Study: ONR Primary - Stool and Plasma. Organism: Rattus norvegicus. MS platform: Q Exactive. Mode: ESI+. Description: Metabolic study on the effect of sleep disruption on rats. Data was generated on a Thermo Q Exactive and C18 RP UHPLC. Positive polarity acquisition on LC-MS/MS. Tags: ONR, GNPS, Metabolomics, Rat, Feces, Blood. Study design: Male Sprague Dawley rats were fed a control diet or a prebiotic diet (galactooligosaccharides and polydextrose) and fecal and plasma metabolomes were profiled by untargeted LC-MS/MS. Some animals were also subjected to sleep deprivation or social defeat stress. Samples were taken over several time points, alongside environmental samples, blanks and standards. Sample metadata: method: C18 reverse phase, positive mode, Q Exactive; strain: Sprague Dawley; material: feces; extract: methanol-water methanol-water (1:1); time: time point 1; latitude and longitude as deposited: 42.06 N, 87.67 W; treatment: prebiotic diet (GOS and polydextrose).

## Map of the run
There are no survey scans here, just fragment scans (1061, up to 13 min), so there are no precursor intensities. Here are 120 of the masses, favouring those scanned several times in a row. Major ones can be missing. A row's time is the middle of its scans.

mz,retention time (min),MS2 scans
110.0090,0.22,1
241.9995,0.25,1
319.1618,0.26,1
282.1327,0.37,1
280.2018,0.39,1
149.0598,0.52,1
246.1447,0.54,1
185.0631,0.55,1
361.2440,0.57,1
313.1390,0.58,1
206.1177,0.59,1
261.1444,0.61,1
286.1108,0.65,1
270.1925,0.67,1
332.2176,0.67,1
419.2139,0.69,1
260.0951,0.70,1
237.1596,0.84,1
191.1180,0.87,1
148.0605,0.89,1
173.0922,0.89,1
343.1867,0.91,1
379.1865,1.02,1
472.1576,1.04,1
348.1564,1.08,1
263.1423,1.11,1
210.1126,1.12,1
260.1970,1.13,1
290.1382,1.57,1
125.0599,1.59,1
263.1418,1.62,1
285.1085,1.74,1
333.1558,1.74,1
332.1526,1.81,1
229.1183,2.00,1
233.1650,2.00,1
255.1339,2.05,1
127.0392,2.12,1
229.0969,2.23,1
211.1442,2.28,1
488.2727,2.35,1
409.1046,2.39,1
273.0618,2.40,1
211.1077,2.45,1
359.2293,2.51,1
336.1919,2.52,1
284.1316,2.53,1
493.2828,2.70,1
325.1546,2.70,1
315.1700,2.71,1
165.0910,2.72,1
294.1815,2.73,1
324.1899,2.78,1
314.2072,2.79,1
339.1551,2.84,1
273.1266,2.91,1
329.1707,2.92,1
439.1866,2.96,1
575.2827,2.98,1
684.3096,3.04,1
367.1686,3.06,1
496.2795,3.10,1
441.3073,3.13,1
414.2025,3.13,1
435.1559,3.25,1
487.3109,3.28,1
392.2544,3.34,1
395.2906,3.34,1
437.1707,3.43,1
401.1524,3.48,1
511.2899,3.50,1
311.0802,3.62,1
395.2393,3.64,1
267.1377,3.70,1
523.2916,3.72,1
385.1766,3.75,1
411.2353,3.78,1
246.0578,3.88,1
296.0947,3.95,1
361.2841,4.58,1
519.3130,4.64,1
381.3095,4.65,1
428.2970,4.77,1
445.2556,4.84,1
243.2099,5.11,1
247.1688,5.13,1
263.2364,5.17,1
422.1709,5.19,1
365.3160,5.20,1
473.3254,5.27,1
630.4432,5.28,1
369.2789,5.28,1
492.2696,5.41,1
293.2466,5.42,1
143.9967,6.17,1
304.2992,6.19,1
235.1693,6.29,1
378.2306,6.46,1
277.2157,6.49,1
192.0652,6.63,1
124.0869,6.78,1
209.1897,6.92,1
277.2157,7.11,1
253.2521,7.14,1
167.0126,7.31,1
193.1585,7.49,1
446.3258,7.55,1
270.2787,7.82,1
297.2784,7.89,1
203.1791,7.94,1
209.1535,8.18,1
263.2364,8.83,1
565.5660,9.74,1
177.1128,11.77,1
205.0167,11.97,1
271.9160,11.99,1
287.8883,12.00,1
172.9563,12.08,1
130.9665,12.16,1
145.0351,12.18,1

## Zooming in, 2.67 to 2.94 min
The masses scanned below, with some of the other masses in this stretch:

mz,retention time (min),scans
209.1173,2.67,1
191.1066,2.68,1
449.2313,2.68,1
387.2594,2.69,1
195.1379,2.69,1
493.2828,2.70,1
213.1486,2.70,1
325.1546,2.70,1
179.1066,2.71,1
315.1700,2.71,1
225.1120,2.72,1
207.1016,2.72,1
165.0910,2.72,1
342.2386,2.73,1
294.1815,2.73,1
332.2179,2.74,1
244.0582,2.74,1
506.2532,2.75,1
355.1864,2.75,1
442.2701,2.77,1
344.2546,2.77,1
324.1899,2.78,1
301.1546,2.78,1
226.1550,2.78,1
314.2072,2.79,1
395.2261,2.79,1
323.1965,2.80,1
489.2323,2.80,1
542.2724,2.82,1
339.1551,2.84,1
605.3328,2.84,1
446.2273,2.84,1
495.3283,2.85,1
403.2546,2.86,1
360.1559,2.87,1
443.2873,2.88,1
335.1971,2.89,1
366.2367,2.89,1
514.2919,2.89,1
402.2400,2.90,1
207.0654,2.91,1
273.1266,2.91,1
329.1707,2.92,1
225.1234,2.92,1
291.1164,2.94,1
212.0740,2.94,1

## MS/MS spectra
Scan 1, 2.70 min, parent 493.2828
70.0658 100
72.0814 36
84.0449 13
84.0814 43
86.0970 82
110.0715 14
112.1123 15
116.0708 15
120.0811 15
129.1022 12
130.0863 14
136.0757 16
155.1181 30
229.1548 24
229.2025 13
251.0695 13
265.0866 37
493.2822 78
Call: Best ion formula, uncertain: C28H37N4O4+.
Ranked candidates for C28H36N4O4 [M+H]+: O=C1C2c3cc(ccc3OC2c2ccc(O)cc2)C2CC(O)=NCCCN1CCCCNCCCN2: 21%; not listed: 79%
Peaks: 493.2822: C28H37N4O4+ (precursor); 265.0866: C17H13O3+; 229.2025: C11H25N4O+; 229.1548: C11H21N2O3+; 155.1181: C8H15N2O+; 136.0757: C8H10NO+; 130.0863: C6H12NO2+; 129.1022: C6H13N2O+; 120.0811: C8H10N+; 116.0708: C5H10NO2+; 112.1123: C7H14N+; 110.0715: C5H8N3+; 86.0970: C5H12N+; 84.0814: C5H10N+; 84.0449: C4H6NO+; 72.0814: C4H10N+; 70.0658: C4H8N+

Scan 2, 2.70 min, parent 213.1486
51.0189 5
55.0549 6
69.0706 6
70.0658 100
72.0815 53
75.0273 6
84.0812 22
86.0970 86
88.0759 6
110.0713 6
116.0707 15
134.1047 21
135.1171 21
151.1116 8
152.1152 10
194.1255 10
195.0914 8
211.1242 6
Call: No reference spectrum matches. No confident formula. Fragments with one fitting formula: 135.1171 C10H15+, 69.0706 C5H9+, 55.0549 C4H7+.

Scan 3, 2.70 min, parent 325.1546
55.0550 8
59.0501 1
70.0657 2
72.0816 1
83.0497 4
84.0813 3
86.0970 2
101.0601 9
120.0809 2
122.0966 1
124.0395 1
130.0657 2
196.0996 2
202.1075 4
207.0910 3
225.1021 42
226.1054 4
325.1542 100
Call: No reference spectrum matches. Formula candidates: C19H21N2O3+, score 0.86. Top candidate: [M+H]+ of C19H20N2O3. Assuming C19H21N2O3+: fragments: 225.1021 C14H13N2O+, 207.0910 C14H11N2+, 120.0809 C8H10N+, 101.0601 C5H9O2+, 86.0970 C5H12N+, 84.0813 C5H10N+, 83.0497 C5H7O+, 70.0657 C4H8N+, 55.0550 C4H7+.

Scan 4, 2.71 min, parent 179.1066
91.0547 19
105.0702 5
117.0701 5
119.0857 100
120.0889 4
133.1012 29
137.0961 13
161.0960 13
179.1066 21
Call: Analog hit: 3-hydroxy-4,6-nonadienoic acid | CCC=CC=CC(O)CC(=O)O | [M+H-H2O]+ | delta +26.0157 | +C2H2. Ion formula C11H15O2+. Probably C2H2 more (two carbons and a double bond); the site is not known. The scaffold is a hypothesis.
Peaks: 179.1066: C11H15O2+ (precursor); 161.0960: C11H13O+; 137.0961: C9H13O+; 133.1012: C10H13+; 119.0857: C9H11+; 117.0701: C9H9+; 105.0702: C8H9+; 91.0547: C7H7+

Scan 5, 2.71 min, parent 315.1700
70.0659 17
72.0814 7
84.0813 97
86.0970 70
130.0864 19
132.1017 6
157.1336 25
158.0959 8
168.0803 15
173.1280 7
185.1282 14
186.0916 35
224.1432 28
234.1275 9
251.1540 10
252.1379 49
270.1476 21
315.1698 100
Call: The ion is C18H23N2O3+.
Peaks: 315.1698: C18H23N2O3+ (precursor); 252.1379: C17H18NO+; 251.1540: C17H19N2+; 234.1275: C17H16N+; 224.1432: C16H18N+; 186.0916: C12H12NO+; 185.1282: C9H17N2O2+; 173.1280: C8H17N2O2+; 168.0803: C12H10N+; 158.0959: C11H12N+; 157.1336: C8H17N2O+; 132.1017: C6H14NO2+; 130.0864: C6H12NO2+; 86.0970: C5H12N+; 84.0813: C5H10N+; 72.0814: C4H10N+; 70.0659: C4H8N+

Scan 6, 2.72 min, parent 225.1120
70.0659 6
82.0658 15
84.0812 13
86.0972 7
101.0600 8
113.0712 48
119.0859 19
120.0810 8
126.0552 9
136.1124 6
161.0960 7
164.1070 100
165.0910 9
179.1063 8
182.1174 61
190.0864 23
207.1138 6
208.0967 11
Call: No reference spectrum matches. No confident formula. Fragments with one fitting formula: 120.0810 C8H10N+, 119.0859 C9H11+, 101.0600 C5H9O2+, 86.0972 C5H12N+, 84.0812 C5H10N+, 82.0658 C5H8N+, 70.0659 C4H8N+.

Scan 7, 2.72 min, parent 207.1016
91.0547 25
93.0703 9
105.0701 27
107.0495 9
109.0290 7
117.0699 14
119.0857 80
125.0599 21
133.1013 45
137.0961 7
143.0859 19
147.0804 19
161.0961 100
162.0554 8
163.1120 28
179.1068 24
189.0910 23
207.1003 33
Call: The ion is C12H15O3+.
Peaks: 207.1003: C12H15O3+ (precursor); 189.0910: C12H13O2+; 179.1068: C11H15O2+; 163.1120: C11H15O+; 161.0961: C11H13O+; 147.0804: C10H11O+; 143.0859: C11H11+; 137.0961: C9H13O+; 133.1013: C10H13+; 125.0599: C7H9O2+; 119.0857: C9H11+; 117.0699: C9H9+; 109.0290: C6H5O2+; 107.0495: C7H7O+; 105.0701: C8H9+; 93.0703: C7H9+; 91.0547: C7H7+

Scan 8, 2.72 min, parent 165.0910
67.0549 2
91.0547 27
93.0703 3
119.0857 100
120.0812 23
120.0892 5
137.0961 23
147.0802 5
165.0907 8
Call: Level 4: C10H13O2+.
Peaks: 165.0907: C10H13O2+ (precursor); 147.0802: C10H11O+; 137.0961: C9H13O+; 119.0857: C9H11+; 91.0547: C7H7+

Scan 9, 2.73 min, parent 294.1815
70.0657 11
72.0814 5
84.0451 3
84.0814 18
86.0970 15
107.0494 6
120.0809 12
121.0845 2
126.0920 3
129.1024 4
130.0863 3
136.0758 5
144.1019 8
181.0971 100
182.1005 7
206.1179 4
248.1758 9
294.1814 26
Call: Best ion formula, uncertain: C15H24N3O3+.
Peaks: 294.1814: C15H24N3O3+ (precursor); 248.1758: C14H22N3O+; 206.1179: C12H16NO2+; 181.0971: C9H13N2O2+; 144.1019: C7H14NO2+; 136.0758: C8H10NO+; 129.1024: C6H13N2O+; 120.0809: C8H10N+; 107.0494: C7H7O+; 86.0970: C5H12N+; 84.0814: C5H10N+; 72.0814: C4H10N+; 70.0657: C4H8N+

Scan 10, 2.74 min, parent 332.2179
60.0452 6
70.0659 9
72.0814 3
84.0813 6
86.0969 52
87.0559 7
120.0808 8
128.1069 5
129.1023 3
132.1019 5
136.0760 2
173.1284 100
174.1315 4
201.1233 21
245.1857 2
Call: Ion C15H30N3O5+, likely [M+H]+ of C15H29N3O5; structure open. Likely class: Carboxylic acids and derivatives.
Ranked candidates for C15H29N3O5 [M+H]+: Ser-Ile-Ile, CCC(C)C(NC(=O)C(NC(=O)C(N)CO)C(C)CC)C(=O)O: 16%; Ser-Ile-Leu, CCC(C)C(NC(=O)C(N)CO)C(=O)NC(CC(C)C)C(=O)O: 10%; Ser-Leu-Leu, CC(C)CC(NC(=O)C(CC(C)C)NC(=O)C(N)CO)C(=O)O: 4%; Ser-Leu-Ile, CCC(C)C(NC(=O)C(CC(C)C)NC(=O)C(N)CO)C(=O)O: 4%; not listed: 66%
Peaks: 201.1233: C9H17N2O3+; 173.1284: C8H17N2O2+; 132.1019: C6H14NO2+; 128.1069: C7H14NO+; 120.0808: C8H10N+; 87.0559: C3H7N2O+; 86.0969: C5H12N+; 84.0813: C5H10N+; 70.0659: C4H8N+; 60.0452: C2H6NO+

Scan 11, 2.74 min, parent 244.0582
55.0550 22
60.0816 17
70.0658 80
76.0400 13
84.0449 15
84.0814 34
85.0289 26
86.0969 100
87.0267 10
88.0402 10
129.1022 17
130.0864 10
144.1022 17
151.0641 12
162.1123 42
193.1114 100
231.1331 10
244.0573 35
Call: The ion is C11H11NNaO4+. This ion alone may not settle the call. Much of the strong signal is not assigned to this ion.

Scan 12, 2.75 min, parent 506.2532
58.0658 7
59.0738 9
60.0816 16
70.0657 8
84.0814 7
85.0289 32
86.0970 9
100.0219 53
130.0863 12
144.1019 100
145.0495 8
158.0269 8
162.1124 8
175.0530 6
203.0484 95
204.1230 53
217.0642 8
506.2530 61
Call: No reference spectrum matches. Formula candidates: C22H40N3O8S+, score 0.14. Fragments with one fitting formula: 86.0970 C5H12N+, 85.0289 C4H5O2+, 84.0814 C5H10N+, 70.0657 C4H8N+, 60.0816 C3H10N+, 58.0658 C3H8N+.

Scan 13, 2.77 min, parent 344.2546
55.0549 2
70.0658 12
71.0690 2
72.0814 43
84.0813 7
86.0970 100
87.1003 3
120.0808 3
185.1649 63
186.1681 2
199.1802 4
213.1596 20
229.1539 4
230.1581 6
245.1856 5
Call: Ion C17H34N3O4+, likely [M+H]+ of C17H33N3O4; structure open. Likely class: Polypeptides.
Ranked candidates for C17H33N3O4 [M+H]+: Val-Ile-Ile, CCC(C)C(NC(=O)C(NC(=O)C(N)C(C)C)C(C)CC)C(=O)O: 6%; Val-Ile-Leu, CCC(C)C(NC(=O)C(N)C(C)C)C(=O)NC(CC(C)C)C(=O)O: 4%; Val-Leu-Ile, CCC(C)C(NC(=O)C(CC(C)C)NC(=O)C(N)C(C)C)C(=O)O: 3%; not listed: 87%
Peaks: 245.1856: C12H25N2O3+; 213.1596: C11H21N2O2+; 199.1802: C11H23N2O+; 185.1649: C10H21N2O+; 86.0970: C5H12N+; 84.0813: C5H10N+; 72.0814: C4H10N+; 70.0658: C4H8N+

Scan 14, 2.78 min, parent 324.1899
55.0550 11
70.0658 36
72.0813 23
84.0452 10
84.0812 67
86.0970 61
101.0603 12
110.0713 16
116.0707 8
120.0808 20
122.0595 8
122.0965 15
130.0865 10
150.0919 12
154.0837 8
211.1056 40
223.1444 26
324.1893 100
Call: Best ion formula, uncertain: C14H27N3NaO4+. A better scan would help confirm this.
Peaks: 324.1893: C14H27N3NaO4+ (precursor); 223.1444: C12H19N2O2+; 211.1056: C8H16N2NaO3+; 154.0837: C6H13NNaO2+; 150.0919: C9H12NO+; 130.0865: C6H12NO2+; 122.0965: C8H12N+; 122.0595: C7H8NO+; 120.0808: C8H10N+; 116.0707: C5H10NO2+; 110.0713: C5H8N3+; 101.0603: C5H9O2+; 86.0970: C5H12N+; 84.0812: C5H10N+; 84.0452: C4H6NO+; 72.0813: C4H10N+; 70.0658: C4H8N+; 55.0550: C4H7+

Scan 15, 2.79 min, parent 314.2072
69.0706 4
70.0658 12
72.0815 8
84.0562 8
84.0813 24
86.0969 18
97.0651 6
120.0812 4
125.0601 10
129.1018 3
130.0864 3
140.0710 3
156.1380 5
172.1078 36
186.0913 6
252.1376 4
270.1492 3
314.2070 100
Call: The ion is C15H28N3O4+. This ion alone may not settle the call.
Peaks: 314.2070: C15H28N3O4+ (precursor); 186.0913: C12H12NO+; 172.1078: C7H14N3O2+; 156.1380: C9H18NO+; 140.0710: C7H10NO2+; 130.0864: C6H12NO2+; 129.1018: C6H13N2O+; 125.0601: C7H9O2+; 120.0812: C8H10N+; 97.0651: C6H9O+; 86.0969: C5H12N+; 84.0813: C5H10N+; 84.0562: C3H6N3+; 72.0815: C4H10N+; 70.0658: C4H8N+; 69.0706: C5H9+

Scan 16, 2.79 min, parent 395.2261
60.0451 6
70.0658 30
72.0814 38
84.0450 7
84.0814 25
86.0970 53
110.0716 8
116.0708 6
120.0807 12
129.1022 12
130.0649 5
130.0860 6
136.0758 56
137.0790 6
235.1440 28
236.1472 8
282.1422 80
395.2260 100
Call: Best ion formula, uncertain: C17H32N4NaO5+. This ion alone may not settle the call.
Peaks: 395.2260: C17H32N4NaO5+ (precursor); 282.1422: C11H21N3NaO4+; 235.1440: C13H19N2O2+; 136.0758: C8H10NO+; 130.0860: C6H12NO2+; 130.0649: C9H8N+; 129.1022: C6H13N2O+; 120.0807: C8H10N+; 116.0708: C5H10NO2+; 110.0716: C5H8N3+; 86.0970: C5H12N+; 84.0814: C5H10N+; 84.0450: C4H6NO+; 72.0814: C4H10N+; 70.0658: C4H8N+; 60.0451: C2H6NO+

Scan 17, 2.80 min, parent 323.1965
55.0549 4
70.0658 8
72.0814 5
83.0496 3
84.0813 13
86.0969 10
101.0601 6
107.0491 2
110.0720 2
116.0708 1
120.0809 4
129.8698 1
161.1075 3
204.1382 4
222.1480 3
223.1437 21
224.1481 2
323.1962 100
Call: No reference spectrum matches. Formula candidates: C17H27N2O4+, score 0.66. Assuming C17H27N2O4+: peaks explained: 223.1437 C12H19N2O2+, 204.1382 C13H18NO+, 161.1075 C10H13N2+, 120.0809 C8H10N+, 116.0708 C5H10NO2+, 107.0491 C7H7O+, 101.0601 C5H9O2+, 86.0969 C5H12N+, 84.0813 C5H10N+, 83.0496 C5H7O+, 72.0814 C4H10N+, 70.0658 C4H8N+, 55.0549 C4H7+.

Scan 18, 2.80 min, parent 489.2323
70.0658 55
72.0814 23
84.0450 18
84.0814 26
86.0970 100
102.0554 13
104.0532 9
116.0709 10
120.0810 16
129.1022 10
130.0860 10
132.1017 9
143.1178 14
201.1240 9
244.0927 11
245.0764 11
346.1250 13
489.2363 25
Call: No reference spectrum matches. No confident formula. Fragments with one fitting formula: 120.0810 C8H10N+, 116.0709 C5H10NO2+, 102.0554 C4H8NO2+, 86.0970 C5H12N+, 84.0814 C5H10N+, 84.0450 C4H6NO+, 72.0814 C4H10N+, 70.0658 C4H8N+.

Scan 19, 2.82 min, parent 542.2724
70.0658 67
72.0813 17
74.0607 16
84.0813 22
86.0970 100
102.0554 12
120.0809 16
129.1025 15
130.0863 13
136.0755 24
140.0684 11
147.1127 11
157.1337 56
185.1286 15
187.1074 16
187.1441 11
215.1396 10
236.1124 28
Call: Ion C25H40N3O10+, likely [M+H]+ of C25H39N3O10; structure open. A better scan would help confirm this.
Ranked candidates for C25H39N3O10 [M+H]+: CCC(C)C(NC(=O)C(NCC(=O)C(O)C(O)C(O)CO)C(C)O)C(=O)NC(Cc1ccccc1)C(=O)O (in silico): 12%; not listed: 88%
Peaks: 236.1124: C9H18NO6+; 215.1396: C10H19N2O3+; 187.1441: C9H19N2O2+; 187.1074: C8H15N2O3+; 185.1286: C9H17N2O2+; 157.1337: C8H17N2O+; 147.1127: C6H15N2O2+; 136.0755: C8H10NO+; 130.0863: C6H12NO2+; 129.1025: C6H13N2O+; 120.0809: C8H10N+; 102.0554: C4H8NO2+; 86.0970: C5H12N+; 84.0813: C5H10N+; 74.0607: C3H8NO+; 72.0813: C4H10N+; 70.0658: C4H8N+

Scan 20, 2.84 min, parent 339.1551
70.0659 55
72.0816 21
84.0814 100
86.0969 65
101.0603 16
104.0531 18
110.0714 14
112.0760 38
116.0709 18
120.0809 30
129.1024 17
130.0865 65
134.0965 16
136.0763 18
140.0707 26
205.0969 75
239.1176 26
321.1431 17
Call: Ion C16H23N2O6+, likely [M+H]+ of C16H22N2O6; structure open.
Peaks: 239.1176: C15H15N2O+; 205.0969: C11H13N2O2+; 140.0707: C7H10NO2+; 136.0763: C8H10NO+; 134.0965: C9H12N+; 130.0865: C6H12NO2+; 129.1024: C6H13N2O+; 120.0809: C8H10N+; 116.0709: C5H10NO2+; 112.0760: C6H10NO+; 101.0603: C5H9O2+; 86.0969: C5H12N+; 84.0814: C5H10N+; 72.0816: C4H10N+; 70.0659: C4H8N+

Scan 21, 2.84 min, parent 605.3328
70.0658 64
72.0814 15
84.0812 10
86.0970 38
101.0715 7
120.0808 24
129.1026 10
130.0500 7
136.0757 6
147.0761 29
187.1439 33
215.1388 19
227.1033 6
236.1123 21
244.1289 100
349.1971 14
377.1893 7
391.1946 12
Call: Ion C29H45N6O8+, likely [M+H]+ of C29H44N6O8; structure open.
Peaks: 391.1946: C14H27N6O7+; 244.1289: C10H18N3O4+; 215.1388: C10H19N2O3+; 187.1439: C9H19N2O2+; 147.0761: C5H11N2O3+; 136.0757: C8H10NO+; 130.0500: C5H8NO3+; 129.1026: C6H13N2O+; 120.0808: C8H10N+; 101.0715: C4H9N2O+; 86.0970: C5H12N+; 84.0812: C5H10N+; 72.0814: C4H10N+; 70.0658: C4H8N+

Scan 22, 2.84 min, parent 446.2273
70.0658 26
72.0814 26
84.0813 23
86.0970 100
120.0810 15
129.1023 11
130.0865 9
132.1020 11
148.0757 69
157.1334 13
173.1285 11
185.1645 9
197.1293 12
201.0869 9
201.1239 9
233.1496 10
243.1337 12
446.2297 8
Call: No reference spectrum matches. Formula candidates: C23H32N3O6+, score 0.30. Fragments with one fitting formula: 130.0865 C6H12NO2+, 120.0810 C8H10N+, 86.0970 C5H12N+, 84.0813 C5H10N+, 72.0814 C4H10N+, 70.0658 C4H8N+.

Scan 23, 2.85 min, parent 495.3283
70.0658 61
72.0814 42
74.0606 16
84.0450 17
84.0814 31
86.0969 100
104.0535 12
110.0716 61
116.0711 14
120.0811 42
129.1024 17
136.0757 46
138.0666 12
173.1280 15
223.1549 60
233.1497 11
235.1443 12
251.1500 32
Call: Ion C24H43N6O5+, likely [M+H]+ of C24H42N6O5; structure open.
Peaks: 251.1500: C12H19N4O2+; 235.1443: C13H19N2O2+; 233.1497: C10H21N2O4+; 173.1280: C8H17N2O2+; 138.0666: C6H8N3O+; 136.0757: C8H10NO+; 129.1024: C6H13N2O+; 120.0811: C8H10N+; 116.0711: C5H10NO2+; 110.0716: C5H8N3+; 86.0969: C5H12N+; 84.0814: C5H10N+; 84.0450: C4H6NO+; 74.0606: C3H8NO+; 72.0814: C4H10N+; 70.0658: C4H8N+

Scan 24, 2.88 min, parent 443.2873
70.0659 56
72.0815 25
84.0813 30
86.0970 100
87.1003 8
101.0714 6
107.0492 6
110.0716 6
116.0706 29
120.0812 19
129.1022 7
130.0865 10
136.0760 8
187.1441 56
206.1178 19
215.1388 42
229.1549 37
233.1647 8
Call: Ion C21H39N4O6+, likely [M+H]+ of C21H38N4O6; structure open.
Ranked candidates for C21H38N4O6 [M+H]+: CCC(C)C(NC(=O)C(N)C(C)O)C(=O)NC(C(=O)N1CCCC1C(=O)O)C(C)CC (in silico): 7%; CCC(C)C(NC(=O)C(N)C(C)O)C(=O)NC(CC(C)C)C(=O)N1CCCC1C(=O)O (in silico): 4%; not listed: 89%
Peaks: 233.1647: C14H21N2O+; 229.1549: C11H21N2O3+; 215.1388: C10H19N2O3+; 206.1178: C12H16NO2+; 187.1441: C9H19N2O2+; 136.0760: C8H10NO+; 130.0865: C6H12NO2+; 129.1022: C6H13N2O+; 120.0812: C8H10N+; 116.0706: C5H10NO2+; 110.0716: C5H8N3+; 107.0492: C7H7O+; 101.0714: C4H9N2O+; 86.0970: C5H12N+; 84.0813: C5H10N+; 72.0815: C4H10N+; 70.0659: C4H8N+

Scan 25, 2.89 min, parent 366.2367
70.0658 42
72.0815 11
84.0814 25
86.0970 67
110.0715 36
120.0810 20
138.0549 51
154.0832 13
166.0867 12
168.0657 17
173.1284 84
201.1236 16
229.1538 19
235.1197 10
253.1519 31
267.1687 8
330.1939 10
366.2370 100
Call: Ion C17H33N3NaO4+, likely [M+Na]+ of C17H33N3O4; structure open.
Peaks: 366.2370: C17H33N3NaO4+ (precursor); 267.1687: C12H24N2NaO3+; 253.1519: C11H22N2NaO3+; 229.1538: C9H22N2NaO3+; 201.1236: C9H17N2O3+; 173.1284: C8H17N2O2+; 168.0657: C8H10NO3+; 166.0867: C9H12NO2+; 138.0549: C7H8NO2+; 120.0810: C8H10N+; 110.0715: C5H8N3+; 86.0970: C5H12N+; 84.0814: C5H10N+; 72.0815: C4H10N+; 70.0658: C4H8N+

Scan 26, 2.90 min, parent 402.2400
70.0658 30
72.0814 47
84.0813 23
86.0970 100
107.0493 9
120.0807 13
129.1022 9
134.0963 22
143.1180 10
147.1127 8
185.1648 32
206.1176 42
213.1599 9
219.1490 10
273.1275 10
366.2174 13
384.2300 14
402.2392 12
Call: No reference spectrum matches. Formula candidates: C22H32N3O4+, score 0.30. Mass differences fit H2O to 384.2300. Fragments with one fitting formula: 147.1127 C6H15N2O2+, 134.0963 C9H12N+, 120.0807 C8H10N+, 86.0970 C5H12N+, 84.0813 C5H10N+, 72.0814 C4H10N+, 70.0658 C4H8N+.

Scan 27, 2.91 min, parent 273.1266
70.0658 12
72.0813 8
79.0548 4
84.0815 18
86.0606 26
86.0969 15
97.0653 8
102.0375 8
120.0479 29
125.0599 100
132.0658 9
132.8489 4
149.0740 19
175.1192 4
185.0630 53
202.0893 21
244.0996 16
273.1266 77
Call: Best ion formula, uncertain: C12H21N2O3S+.
Peaks: 273.1266: C12H21N2O3S+ (precursor); 244.0996: C11H18NO3S+; 202.0893: C9H16NO2S+; 185.0630: C9H13O2S+; 149.0740: C5H13N2OS+; 132.0658: C5H10NO3+; 125.0599: C7H9O2+; 120.0479: C4H10NOS+; 102.0375: C4H8NS+; 97.0653: C6H9O+; 86.0969: C5H12N+; 86.0606: C4H8NO+; 84.0815: C5H10N+; 79.0548: C6H7+; 72.0813: C4H10N+; 70.0658: C4H8N+

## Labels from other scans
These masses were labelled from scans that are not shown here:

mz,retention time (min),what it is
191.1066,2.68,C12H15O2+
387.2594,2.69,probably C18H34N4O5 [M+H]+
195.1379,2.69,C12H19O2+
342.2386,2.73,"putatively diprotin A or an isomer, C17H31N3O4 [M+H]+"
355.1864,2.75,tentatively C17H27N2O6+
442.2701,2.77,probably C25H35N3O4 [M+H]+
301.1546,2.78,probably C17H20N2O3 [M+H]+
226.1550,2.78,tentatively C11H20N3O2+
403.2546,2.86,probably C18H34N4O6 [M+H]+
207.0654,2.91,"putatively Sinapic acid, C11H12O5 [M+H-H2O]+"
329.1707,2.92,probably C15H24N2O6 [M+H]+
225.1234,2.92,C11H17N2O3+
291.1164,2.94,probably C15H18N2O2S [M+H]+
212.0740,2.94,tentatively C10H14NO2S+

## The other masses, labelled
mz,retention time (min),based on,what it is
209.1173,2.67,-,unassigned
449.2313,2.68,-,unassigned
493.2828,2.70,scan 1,tentatively C28H37N4O4+
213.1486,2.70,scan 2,unassigned
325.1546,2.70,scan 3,unassigned
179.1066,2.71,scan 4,C11H15O2+
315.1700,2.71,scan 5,C18H23N2O3+
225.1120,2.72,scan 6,unassigned
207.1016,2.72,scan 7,C12H15O3+
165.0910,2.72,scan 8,C10H13O2+
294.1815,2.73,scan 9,tentatively C15H24N3O3+
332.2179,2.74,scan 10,probably C15H29N3O5 [M+H]+
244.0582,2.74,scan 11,probably C11H11NNaO4+ (the spectrum may be mixed)
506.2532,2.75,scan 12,unassigned
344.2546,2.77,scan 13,probably C17H33N3O4 [M+H]+
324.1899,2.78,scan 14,tentatively C14H27N3NaO4+
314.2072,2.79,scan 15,probably C15H28N3O4+
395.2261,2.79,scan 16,tentatively C17H32N4NaO5+
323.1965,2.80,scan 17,unassigned
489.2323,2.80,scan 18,unassigned
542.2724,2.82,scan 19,probably C25H39N3O10 [M+H]+
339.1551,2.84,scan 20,probably C16H22N2O6 [M+H]+
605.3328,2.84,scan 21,probably C29H44N6O8 [M+H]+
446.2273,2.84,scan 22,unassigned
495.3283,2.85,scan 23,probably C24H42N6O5 [M+H]+
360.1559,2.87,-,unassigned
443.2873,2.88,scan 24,probably C21H38N4O6 [M+H]+
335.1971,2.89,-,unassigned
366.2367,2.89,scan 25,probably C17H33N3O4 [M+Na]+
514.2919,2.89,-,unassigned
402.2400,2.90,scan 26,unassigned
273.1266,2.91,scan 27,tentatively C12H21N2O3S+